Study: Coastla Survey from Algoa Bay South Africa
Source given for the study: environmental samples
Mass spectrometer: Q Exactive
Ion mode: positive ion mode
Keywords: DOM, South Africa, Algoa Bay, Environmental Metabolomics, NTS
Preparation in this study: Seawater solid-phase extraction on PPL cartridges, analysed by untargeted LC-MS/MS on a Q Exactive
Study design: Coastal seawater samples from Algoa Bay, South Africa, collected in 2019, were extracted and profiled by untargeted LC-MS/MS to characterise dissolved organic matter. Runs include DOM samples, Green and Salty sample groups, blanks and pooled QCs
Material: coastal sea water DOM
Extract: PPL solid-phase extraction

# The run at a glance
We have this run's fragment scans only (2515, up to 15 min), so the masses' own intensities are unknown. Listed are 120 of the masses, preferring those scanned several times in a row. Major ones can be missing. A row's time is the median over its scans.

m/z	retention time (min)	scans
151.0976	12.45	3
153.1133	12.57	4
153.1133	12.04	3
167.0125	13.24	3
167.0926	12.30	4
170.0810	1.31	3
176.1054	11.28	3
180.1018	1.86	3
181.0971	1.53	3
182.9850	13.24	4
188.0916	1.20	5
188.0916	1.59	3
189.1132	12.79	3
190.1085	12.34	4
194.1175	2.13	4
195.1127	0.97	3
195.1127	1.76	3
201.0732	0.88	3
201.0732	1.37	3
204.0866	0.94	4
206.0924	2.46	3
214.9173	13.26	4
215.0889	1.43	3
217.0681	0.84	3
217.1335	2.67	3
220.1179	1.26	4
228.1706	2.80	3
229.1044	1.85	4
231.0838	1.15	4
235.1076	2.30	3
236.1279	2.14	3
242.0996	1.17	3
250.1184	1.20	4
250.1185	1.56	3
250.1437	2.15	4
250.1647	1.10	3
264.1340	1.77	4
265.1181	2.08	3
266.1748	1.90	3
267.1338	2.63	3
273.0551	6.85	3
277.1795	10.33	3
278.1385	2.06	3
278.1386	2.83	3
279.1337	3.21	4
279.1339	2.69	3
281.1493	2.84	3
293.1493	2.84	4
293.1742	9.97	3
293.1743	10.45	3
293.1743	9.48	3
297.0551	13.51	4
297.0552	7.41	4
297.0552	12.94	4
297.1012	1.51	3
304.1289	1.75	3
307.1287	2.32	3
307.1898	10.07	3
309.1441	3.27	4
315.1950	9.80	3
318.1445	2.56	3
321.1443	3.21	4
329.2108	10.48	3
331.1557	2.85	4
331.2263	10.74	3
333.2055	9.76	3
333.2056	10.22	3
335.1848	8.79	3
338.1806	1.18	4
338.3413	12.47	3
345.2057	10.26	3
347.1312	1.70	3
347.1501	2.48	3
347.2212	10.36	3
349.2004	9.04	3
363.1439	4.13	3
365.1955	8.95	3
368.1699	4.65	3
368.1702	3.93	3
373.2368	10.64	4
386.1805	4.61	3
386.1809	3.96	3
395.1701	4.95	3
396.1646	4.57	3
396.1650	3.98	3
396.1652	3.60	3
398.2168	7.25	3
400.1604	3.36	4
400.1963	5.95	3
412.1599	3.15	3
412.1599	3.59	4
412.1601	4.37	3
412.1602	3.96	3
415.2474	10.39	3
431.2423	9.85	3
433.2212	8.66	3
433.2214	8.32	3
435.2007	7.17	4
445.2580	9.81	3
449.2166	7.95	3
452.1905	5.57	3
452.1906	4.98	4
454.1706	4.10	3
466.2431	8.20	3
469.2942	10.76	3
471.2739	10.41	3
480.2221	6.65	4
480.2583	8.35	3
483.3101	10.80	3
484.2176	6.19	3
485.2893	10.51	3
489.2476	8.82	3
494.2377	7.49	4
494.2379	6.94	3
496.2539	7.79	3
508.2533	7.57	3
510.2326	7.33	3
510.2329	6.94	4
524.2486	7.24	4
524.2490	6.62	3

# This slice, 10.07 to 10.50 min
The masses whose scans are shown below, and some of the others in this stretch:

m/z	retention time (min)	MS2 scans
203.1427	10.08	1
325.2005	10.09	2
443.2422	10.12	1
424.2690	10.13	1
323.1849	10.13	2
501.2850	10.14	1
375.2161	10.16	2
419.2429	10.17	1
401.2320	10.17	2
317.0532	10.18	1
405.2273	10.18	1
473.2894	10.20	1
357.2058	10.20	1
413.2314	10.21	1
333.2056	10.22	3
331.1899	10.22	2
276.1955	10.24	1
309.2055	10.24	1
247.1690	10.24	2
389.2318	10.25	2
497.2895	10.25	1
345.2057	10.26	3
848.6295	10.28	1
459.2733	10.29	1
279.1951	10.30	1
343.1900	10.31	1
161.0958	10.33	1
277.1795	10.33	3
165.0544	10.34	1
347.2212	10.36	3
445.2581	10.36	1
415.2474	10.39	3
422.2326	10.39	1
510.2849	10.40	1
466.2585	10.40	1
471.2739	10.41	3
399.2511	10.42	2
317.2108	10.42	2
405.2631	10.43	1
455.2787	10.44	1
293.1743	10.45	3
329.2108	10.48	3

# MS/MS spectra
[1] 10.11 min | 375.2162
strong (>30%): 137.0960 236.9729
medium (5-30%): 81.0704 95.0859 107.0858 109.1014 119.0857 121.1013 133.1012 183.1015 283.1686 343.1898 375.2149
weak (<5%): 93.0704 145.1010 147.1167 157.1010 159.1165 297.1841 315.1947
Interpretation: Composition C22H31O5+; not identified further. Much of the strong signal is not assigned to this ion.

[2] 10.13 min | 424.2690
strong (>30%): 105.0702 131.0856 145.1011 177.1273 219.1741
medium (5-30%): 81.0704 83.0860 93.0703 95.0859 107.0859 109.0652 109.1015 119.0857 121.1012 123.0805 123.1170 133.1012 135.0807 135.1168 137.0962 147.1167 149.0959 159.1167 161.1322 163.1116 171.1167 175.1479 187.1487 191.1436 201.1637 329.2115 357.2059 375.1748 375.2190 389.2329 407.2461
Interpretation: Tentative composition C23H38NO6+. This ion alone may not settle the call.
Peaks: m/z 389.2329 C23H33O5+ (H2O + NH3 lost); m/z 357.2059 C22H29O4+; m/z 329.2115 C21H29O3+; m/z 219.1741 C15H23O+; m/z 201.1637 C15H21+; m/z 191.1436 C13H19O+; m/z 187.1487 C14H19+; m/z 177.1273 C12H17O+; m/z 175.1479 C13H19+; m/z 171.1167 C13H15+; m/z 163.1116 C11H15O+; m/z 161.1322 C12H17+; m/z 147.1167 C11H15+; m/z 137.0962 C9H13O+; m/z 135.1168 C10H15+; m/z 131.0856 C10H11+; m/z 123.1170 C9H15+; m/z 119.0857 C9H11+; m/z 109.1015 C8H13+; m/z 109.0652 C7H9O+; m/z 107.0859 C8H11+; m/z 105.0702 C8H9+; m/z 95.0859 C7H11+; m/z 93.0703 C7H9+; m/z 83.0860 C6H11+; m/z 81.0704 C6H9+

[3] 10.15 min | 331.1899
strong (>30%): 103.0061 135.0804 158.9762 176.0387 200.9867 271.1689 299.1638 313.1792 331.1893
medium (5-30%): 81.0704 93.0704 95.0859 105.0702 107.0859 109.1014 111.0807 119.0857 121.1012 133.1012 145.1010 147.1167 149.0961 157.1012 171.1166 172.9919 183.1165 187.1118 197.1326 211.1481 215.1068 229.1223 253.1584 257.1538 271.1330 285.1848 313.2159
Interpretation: Composition C20H27O4+; not identified further.
Peaks: m/z 331.1893 C20H27O4+ (precursor); m/z 299.1638 C19H23O3+ (CH4O lost); m/z 285.1848 C19H25O2+ (CH2O2 lost); m/z 271.1689 C18H23O2+ (C2H4O2 lost); m/z 271.1330 C17H19O3+ (C3H8O lost); m/z 257.1538 C17H21O2+ (C3H6O2 lost); m/z 253.1584 C18H21O+ (C2H6O3 lost); m/z 229.1223 C15H17O2+; m/z 215.1068 C14H15O2+; m/z 211.1481 C16H19+; m/z 197.1326 C15H17+; m/z 183.1165 C14H15+; m/z 171.1166 C13H15+; m/z 147.1167 C11H15+; m/z 119.0857 C9H11+; m/z 111.0807 C7H11O+; m/z 109.1014 C8H13+; m/z 107.0859 C8H11+; m/z 105.0702 C8H9+; m/z 95.0859 C7H11+; m/z 93.0704 C7H9+; m/z 81.0704 C6H9+

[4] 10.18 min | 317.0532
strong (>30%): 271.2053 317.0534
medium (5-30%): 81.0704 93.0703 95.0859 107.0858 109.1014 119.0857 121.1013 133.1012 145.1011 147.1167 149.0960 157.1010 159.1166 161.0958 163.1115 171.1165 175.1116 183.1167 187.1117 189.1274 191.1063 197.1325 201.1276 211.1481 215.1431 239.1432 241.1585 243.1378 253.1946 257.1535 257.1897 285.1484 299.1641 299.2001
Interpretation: Low-mass fragments fit 109.1014 C8H13+, 107.0858 C8H11+, 95.0859 C7H11+, 93.0703 C7H9+, 81.0704 C6H9+.

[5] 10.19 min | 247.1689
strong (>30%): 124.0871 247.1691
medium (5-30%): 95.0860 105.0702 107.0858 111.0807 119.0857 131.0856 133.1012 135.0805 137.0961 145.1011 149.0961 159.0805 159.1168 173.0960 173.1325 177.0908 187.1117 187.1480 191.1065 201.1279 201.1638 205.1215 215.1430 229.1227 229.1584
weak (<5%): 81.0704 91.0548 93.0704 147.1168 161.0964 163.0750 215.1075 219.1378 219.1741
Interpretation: Composition C16H23O2+; not identified further.
Peaks: m/z 247.1691 C16H23O2+ (precursor); m/z 229.1584 C16H21O+ (H2O lost); m/z 219.1741 C15H23O+ (CO lost); m/z 219.1378 C14H19O2+ (C2H4 lost); m/z 215.1430 C15H19O+ (CH4O lost); m/z 201.1638 C15H21+ (CH2O2 lost); m/z 201.1279 C14H17O+ (C2H6O lost); m/z 191.1065 C12H15O2+ (C4H8 lost); m/z 187.1480 C14H19+ (C2H4O2 lost); m/z 177.0908 C11H13O2+ (C5H10 lost); m/z 173.1325 C13H17+ (C3H6O2 lost); m/z 163.0750 C10H11O2+ (C6H12 lost); m/z 159.0805 C11H11O+ (C5H12O lost); m/z 147.1168 C11H15+; m/z 137.0961 C9H13O+; m/z 131.0856 C10H11+; m/z 119.0857 C9H11+; m/z 111.0807 C7H11O+; m/z 107.0858 C8H11+; m/z 105.0702 C8H9+; m/z 95.0860 C7H11+; m/z 93.0704 C7H9+; m/z 91.0548 C7H7+; m/z 81.0704 C6H9+

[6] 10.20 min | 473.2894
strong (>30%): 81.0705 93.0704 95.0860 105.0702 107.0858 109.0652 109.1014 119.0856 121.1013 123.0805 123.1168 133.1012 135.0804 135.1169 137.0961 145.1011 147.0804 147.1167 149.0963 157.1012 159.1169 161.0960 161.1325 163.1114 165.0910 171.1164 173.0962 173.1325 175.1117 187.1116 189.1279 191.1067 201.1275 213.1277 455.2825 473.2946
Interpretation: Tentative composition C28H41O6+. This ion alone may not settle the call.
Peaks: m/z 473.2946 C28H41O6+ (precursor); m/z 213.1277 C15H17O+; m/z 201.1275 C14H17O+; m/z 191.1067 C12H15O2+; m/z 189.1279 C13H17O+; m/z 175.1117 C12H15O+; m/z 173.1325 C13H17+; m/z 171.1164 C13H15+; m/z 165.0910 C10H13O2+; m/z 163.1114 C11H15O+; m/z 161.1325 C12H17+; m/z 147.1167 C11H15+; m/z 147.0804 C10H11O+; m/z 137.0961 C9H13O+; m/z 135.1169 C10H15+; m/z 123.1168 C9H15+; m/z 119.0856 C9H11+; m/z 109.1014 C8H13+; m/z 109.0652 C7H9O+; m/z 107.0858 C8H11+; m/z 105.0702 C8H9+; m/z 95.0860 C7H11+; m/z 93.0704 C7H9+; m/z 81.0705 C6H9+

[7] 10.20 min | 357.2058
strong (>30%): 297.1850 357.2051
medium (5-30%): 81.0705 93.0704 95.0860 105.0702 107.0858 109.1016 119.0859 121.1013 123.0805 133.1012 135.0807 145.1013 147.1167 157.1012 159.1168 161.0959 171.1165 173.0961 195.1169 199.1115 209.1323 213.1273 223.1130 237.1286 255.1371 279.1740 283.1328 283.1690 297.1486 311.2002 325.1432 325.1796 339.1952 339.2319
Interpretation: Composition C22H29O4+; not identified further.
Peaks: m/z 357.2051 C22H29O4+ (precursor); m/z 339.1952 C22H27O3+ (H2O lost); m/z 325.1796 C21H25O3+ (CH4O lost); m/z 311.2002 C21H27O2+ (CH2O2 lost); m/z 297.1850 C20H25O2+ (C2H4O2 lost); m/z 297.1486 C19H21O3+ (C3H8O lost); m/z 283.1690 C19H23O2+ (C3H6O2 lost); m/z 283.1328 C18H19O3+ (C4H10O lost); m/z 279.1740 C20H23O+ (C2H6O3 lost); m/z 237.1286 C17H17O+; m/z 223.1130 C16H15O+; m/z 213.1273 C15H17O+; m/z 209.1323 C16H17+; m/z 199.1115 C14H15O+; m/z 195.1169 C15H15+; m/z 171.1165 C13H15+; m/z 147.1167 C11H15+; m/z 119.0859 C9H11+; m/z 109.1016 C8H13+; m/z 107.0858 C8H11+; m/z 105.0702 C8H9+; m/z 95.0860 C7H11+; m/z 93.0704 C7H9+; m/z 81.0705 C6H9+

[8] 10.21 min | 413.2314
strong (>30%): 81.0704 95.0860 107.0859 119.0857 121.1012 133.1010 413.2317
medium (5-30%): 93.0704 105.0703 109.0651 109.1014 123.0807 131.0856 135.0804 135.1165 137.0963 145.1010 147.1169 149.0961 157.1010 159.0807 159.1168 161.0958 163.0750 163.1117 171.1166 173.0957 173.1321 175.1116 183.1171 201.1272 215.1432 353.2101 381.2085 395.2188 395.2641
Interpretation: Composition C25H33O5+; not identified further.
Peaks: m/z 413.2317 C25H33O5+ (precursor); m/z 215.1432 C15H19O+; m/z 201.1272 C14H17O+; m/z 183.1171 C14H15+; m/z 175.1116 C12H15O+; m/z 173.1321 C13H17+; m/z 171.1166 C13H15+; m/z 163.1117 C11H15O+; m/z 163.0750 C10H11O2+; m/z 159.0807 C11H11O+; m/z 147.1169 C11H15+; m/z 137.0963 C9H13O+; m/z 135.1165 C10H15+; m/z 131.0856 C10H11+; m/z 119.0857 C9H11+; m/z 109.1014 C8H13+; m/z 109.0651 C7H9O+; m/z 107.0859 C8H11+; m/z 105.0703 C8H9+; m/z 95.0860 C7H11+; m/z 93.0704 C7H9+; m/z 81.0704 C6H9+

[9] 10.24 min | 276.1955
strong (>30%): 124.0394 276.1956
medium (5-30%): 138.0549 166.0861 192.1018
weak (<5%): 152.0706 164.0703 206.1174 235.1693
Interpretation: Composition C17H26NO2+; not identified further.
Peaks: m/z 276.1956 C17H26NO2+ (precursor); m/z 235.1693 C15H23O2+ (C2H3N lost); m/z 206.1174 C12H16NO2+ (C5H10 lost); m/z 192.1018 C11H14NO2+ (C6H12 lost); m/z 166.0861 C9H12NO2+; m/z 164.0703 C9H10NO2+; m/z 152.0706 C8H10NO2+; m/z 138.0549 C7H8NO2+; m/z 124.0394 C6H6NO2+

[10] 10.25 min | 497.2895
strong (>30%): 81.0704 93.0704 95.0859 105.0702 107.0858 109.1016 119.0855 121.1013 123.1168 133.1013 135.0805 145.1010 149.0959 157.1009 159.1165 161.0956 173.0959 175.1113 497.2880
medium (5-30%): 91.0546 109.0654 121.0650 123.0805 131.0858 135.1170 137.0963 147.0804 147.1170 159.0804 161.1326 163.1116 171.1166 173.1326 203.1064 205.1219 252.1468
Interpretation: Composition C30H41O6+; not identified further.
Peaks: m/z 497.2880 C30H41O6+ (precursor); m/z 205.1219 C13H17O2+; m/z 203.1064 C13H15O2+; m/z 175.1113 C12H15O+; m/z 173.1326 C13H17+; m/z 171.1166 C13H15+; m/z 163.1116 C11H15O+; m/z 161.1326 C12H17+; m/z 159.0804 C11H11O+; m/z 147.1170 C11H15+; m/z 147.0804 C10H11O+; m/z 137.0963 C9H13O+; m/z 135.1170 C10H15+; m/z 131.0858 C10H11+; m/z 123.1168 C9H15+; m/z 121.0650 C8H9O+; m/z 119.0855 C9H11+; m/z 109.1016 C8H13+; m/z 109.0654 C7H9O+; m/z 107.0858 C8H11+; m/z 105.0702 C8H9+; m/z 95.0859 C7H11+; m/z 93.0704 C7H9+; m/z 91.0546 C7H7+; m/z 81.0704 C6H9+

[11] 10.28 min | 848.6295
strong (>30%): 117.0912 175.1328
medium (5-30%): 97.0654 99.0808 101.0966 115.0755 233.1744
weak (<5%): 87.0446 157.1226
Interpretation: Likely CC(O)COC(C)COC(C)COC(C)COC(C)COC(C)COC(C)COC(C)COC(C)COC(C)COC(C)COC(C)COC(C)COC(C)CO (C42H86O15, [M+NH4]+).
Peaks: m/z 233.1744 C12H25O4+; m/z 175.1328 C9H19O3+; m/z 157.1226 C9H17O2+; m/z 117.0912 C6H13O2+; m/z 115.0755 C6H11O2+; m/z 101.0966 C6H13O+; m/z 99.0808 C6H11O+; m/z 97.0654 C6H9O+; m/z 87.0446 C4H7O2+
Chance of each structure for C42H86O15 [M+NH4]+: CC(O)COC(C)COC(C)COC(C)COC(C)COC(C)COC(C)COC(C)COC(C)COC(C)COC(C)COC(C)COC(C)COC(C)CO (0.77); something else (0.23)

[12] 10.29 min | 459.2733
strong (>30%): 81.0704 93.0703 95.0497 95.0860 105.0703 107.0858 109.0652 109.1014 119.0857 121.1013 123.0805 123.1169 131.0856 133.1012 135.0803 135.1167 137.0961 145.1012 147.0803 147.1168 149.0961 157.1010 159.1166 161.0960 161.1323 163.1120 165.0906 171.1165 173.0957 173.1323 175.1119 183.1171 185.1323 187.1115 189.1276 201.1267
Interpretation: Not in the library, but it fragments like Gamabufotalin (CC12CCC(O)CC1CCC1C2C(O)CC2(C)C(c3ccc(=O)oc3)CCC12O) offset by +56.0262 = +C3H4O. Ion C27H39O6+, neutral C27H38O6. Treat the relationship as a lead only.
Peaks: m/z 189.1276 C13H17O+; m/z 175.1119 C12H15O+; m/z 173.1323 C13H17+; m/z 171.1165 C13H15+; m/z 163.1120 C11H15O+; m/z 161.1323 C12H17+; m/z 147.1168 C11H15+; m/z 147.0803 C10H11O+; m/z 137.0961 C9H13O+; m/z 135.1167 C10H15+; m/z 131.0856 C10H11+; m/z 119.0857 C9H11+; m/z 109.1014 C8H13+; m/z 107.0858 C8H11+; m/z 105.0703 C8H9+; m/z 95.0860 C7H11+; m/z 95.0497 C6H7O+; m/z 93.0703 C7H9+; m/z 81.0704 C6H9+

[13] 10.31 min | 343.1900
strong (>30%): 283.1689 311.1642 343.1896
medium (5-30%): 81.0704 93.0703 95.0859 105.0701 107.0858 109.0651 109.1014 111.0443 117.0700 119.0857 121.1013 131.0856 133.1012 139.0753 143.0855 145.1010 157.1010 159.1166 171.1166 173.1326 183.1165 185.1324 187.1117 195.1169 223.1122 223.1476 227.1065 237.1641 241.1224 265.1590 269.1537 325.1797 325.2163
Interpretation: Composition C21H27O4+; not identified further.
Peaks: m/z 343.1896 C21H27O4+ (precursor); m/z 325.1797 C21H25O3+ (H2O lost); m/z 311.1642 C20H23O3+ (CH4O lost); m/z 283.1689 C19H23O2+ (C2H4O2 lost); m/z 269.1537 C18H21O2+ (C3H6O2 lost); m/z 265.1590 C19H21O+ (C2H6O3 lost); m/z 241.1224 C16H17O2+; m/z 237.1641 C18H21+; m/z 227.1065 C15H15O2+; m/z 223.1122 C16H15O+; m/z 195.1169 C15H15+; m/z 185.1324 C14H17+; m/z 183.1165 C14H15+; m/z 173.1326 C13H17+; m/z 171.1166 C13H15+; m/z 143.0855 C11H11+; m/z 139.0753 C8H11O2+; m/z 131.0856 C10H11+; m/z 119.0857 C9H11+; m/z 117.0700 C9H9+; m/z 111.0443 C6H7O2+; m/z 109.1014 C8H13+; m/z 109.0651 C7H9O+; m/z 107.0858 C8H11+; m/z 105.0701 C8H9+; m/z 95.0859 C7H11+; m/z 93.0703 C7H9+; m/z 81.0704 C6H9+

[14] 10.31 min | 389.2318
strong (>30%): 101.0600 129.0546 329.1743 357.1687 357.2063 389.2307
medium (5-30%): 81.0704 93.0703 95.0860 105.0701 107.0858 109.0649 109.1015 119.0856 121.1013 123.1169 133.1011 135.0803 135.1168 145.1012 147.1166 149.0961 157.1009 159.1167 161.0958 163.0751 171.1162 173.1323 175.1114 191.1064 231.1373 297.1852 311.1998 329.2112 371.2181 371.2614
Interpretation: Tentative composition C23H33O5+.
Peaks: m/z 389.2307 C23H33O5+ (precursor); m/z 357.2063 C22H29O4+ (CH4O lost); m/z 329.2112 C21H29O3+ (C2H4O2 lost); m/z 329.1743 C20H25O4+ (C3H8O lost); m/z 297.1852 C20H25O2+ (C3H8O3 lost); m/z 191.1064 C12H15O2+; m/z 175.1114 C12H15O+; m/z 173.1323 C13H17+; m/z 163.0751 C10H11O2+; m/z 147.1166 C11H15+; m/z 135.1168 C10H15+; m/z 129.0546 C6H9O3+; m/z 123.1169 C9H15+; m/z 119.0856 C9H11+; m/z 109.1015 C8H13+; m/z 109.0649 C7H9O+; m/z 107.0858 C8H11+; m/z 105.0701 C8H9+; m/z 101.0600 C5H9O2+; m/z 95.0860 C7H11+; m/z 93.0703 C7H9+; m/z 81.0704 C6H9+

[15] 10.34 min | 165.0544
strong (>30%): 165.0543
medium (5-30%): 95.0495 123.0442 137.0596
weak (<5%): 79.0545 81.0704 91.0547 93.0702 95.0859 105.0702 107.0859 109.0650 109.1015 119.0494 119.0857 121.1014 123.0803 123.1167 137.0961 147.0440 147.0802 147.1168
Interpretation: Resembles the [M+H]+ spectrum of Hydroxyphenyllactic acid (O=C(O)C(O)Cc1ccc(O)cc1, m/z 183.0652); the precursor differs by -H2O. Ion formula C9H9O3+. Treat the relationship as a lead only.
Peaks: m/z 165.0543 C9H9O3+ (precursor); m/z 147.0440 C9H7O2+ (H2O lost); m/z 137.0596 C8H9O2+ (CO lost); m/z 123.0442 C7H7O2+ (C2H2O lost); m/z 119.0494 C8H7O+ (CH2O2 lost); m/z 109.0650 C7H9O+ (C2O2 lost); m/z 95.0495 C6H7O+ (C3H2O2 lost); m/z 93.0702 C7H9+ (C2O3 lost); m/z 91.0547 C7H7+ (C2H2O3 lost); m/z 81.0704 C6H9+ (C3O3 lost); m/z 79.0545 C6H7+ (C3H2O3 lost)

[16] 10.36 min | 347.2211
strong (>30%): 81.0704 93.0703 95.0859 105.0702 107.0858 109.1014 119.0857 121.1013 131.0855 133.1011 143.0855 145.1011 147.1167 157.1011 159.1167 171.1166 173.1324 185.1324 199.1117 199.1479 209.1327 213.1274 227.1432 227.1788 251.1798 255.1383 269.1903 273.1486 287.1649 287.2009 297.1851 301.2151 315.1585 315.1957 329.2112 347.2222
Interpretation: Composition C21H31O4+; not identified further.
Peaks: m/z 347.2222 C21H31O4+ (precursor); m/z 329.2112 C21H29O3+ (H2O lost); m/z 315.1957 C20H27O3+ (CH4O lost); m/z 297.1851 C20H25O2+; m/z 287.2009 C19H27O2+ (C2H4O2 lost); m/z 287.1649 C18H23O3+ (C3H8O lost); m/z 273.1486 C17H21O3+ (C4H10O lost); m/z 269.1903 C19H25O+ (C2H6O3 lost); m/z 251.1798 C19H23+; m/z 227.1432 C16H19O+; m/z 213.1274 C15H17O+; m/z 199.1479 C15H19+; m/z 199.1117 C14H15O+; m/z 185.1324 C14H17+; m/z 173.1324 C13H17+; m/z 171.1166 C13H15+; m/z 147.1167 C11H15+; m/z 143.0855 C11H11+; m/z 131.0855 C10H11+; m/z 119.0857 C9H11+; m/z 109.1014 C8H13+; m/z 107.0858 C8H11+; m/z 105.0702 C8H9+; m/z 95.0859 C7H11+; m/z 93.0703 C7H9+; m/z 81.0704 C6H9+

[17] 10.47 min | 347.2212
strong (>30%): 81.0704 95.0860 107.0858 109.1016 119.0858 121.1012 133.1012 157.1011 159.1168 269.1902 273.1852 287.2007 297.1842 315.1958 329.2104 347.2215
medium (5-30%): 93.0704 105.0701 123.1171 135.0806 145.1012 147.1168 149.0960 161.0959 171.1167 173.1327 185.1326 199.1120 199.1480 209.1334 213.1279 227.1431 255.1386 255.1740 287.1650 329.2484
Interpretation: Composition C21H31O4+; not identified further.
Peaks: m/z 347.2215 C21H31O4+ (precursor); m/z 315.1958 C20H27O3+ (CH4O lost); m/z 287.2007 C19H27O2+ (C2H4O2 lost); m/z 287.1650 C18H23O3+ (C3H8O lost); m/z 273.1852 C18H25O2+ (C3H6O2 lost); m/z 269.1902 C19H25O+ (C2H6O3 lost); m/z 255.1740 C18H23O+ (C3H8O3 lost); m/z 227.1431 C16H19O+; m/z 213.1279 C15H17O+; m/z 199.1480 C15H19+; m/z 199.1120 C14H15O+; m/z 185.1326 C14H17+; m/z 173.1327 C13H17+; m/z 171.1167 C13H15+; m/z 147.1168 C11H15+; m/z 123.1171 C9H15+; m/z 119.0858 C9H11+; m/z 109.1016 C8H13+; m/z 107.0858 C8H11+; m/z 105.0701 C8H9+; m/z 95.0860 C7H11+; m/z 93.0704 C7H9+; m/z 81.0704 C6H9+

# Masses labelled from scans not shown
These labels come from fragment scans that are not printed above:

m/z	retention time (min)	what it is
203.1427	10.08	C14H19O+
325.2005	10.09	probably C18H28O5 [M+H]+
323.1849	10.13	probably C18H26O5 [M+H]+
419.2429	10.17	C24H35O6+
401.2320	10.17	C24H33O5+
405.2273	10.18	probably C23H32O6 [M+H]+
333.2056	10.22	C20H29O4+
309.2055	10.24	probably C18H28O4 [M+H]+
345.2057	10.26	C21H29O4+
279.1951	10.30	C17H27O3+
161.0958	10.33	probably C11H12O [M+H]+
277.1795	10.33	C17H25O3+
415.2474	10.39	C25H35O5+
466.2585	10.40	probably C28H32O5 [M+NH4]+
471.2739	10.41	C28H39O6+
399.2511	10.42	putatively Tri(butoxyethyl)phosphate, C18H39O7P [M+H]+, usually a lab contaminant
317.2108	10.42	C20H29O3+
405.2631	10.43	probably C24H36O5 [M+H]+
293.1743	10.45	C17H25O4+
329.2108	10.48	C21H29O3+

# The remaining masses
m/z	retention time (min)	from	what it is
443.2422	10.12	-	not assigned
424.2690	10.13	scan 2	tentatively C23H38NO6+
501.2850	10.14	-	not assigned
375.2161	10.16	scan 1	probably C22H31O5+ (the spectrum may be mixed)
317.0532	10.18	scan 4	not assigned
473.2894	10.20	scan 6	tentatively C28H41O6+
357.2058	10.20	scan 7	C22H29O4+
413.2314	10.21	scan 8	C25H33O5+
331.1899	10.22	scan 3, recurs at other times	C20H27O4+ (perhaps background, or a peak's tail)
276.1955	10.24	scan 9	C17H26NO2+
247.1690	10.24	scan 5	C16H23O2+
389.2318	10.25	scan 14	tentatively C23H33O5+
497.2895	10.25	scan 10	C30H41O6+
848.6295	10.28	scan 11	likely CC(O)COC(C)COC(C)COC(C)COC(C)COC(C)COC(C)COC(C)COC(C)COC(C)COC(C)COC(C)COC(C)COC(C)CO, C42H86O15 [M+NH4]+, usually a lab contaminant
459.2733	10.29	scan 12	C27H39O6+
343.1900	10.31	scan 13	C21H27O4+
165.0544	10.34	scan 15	C9H9O3+
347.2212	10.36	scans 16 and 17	C21H31O4+
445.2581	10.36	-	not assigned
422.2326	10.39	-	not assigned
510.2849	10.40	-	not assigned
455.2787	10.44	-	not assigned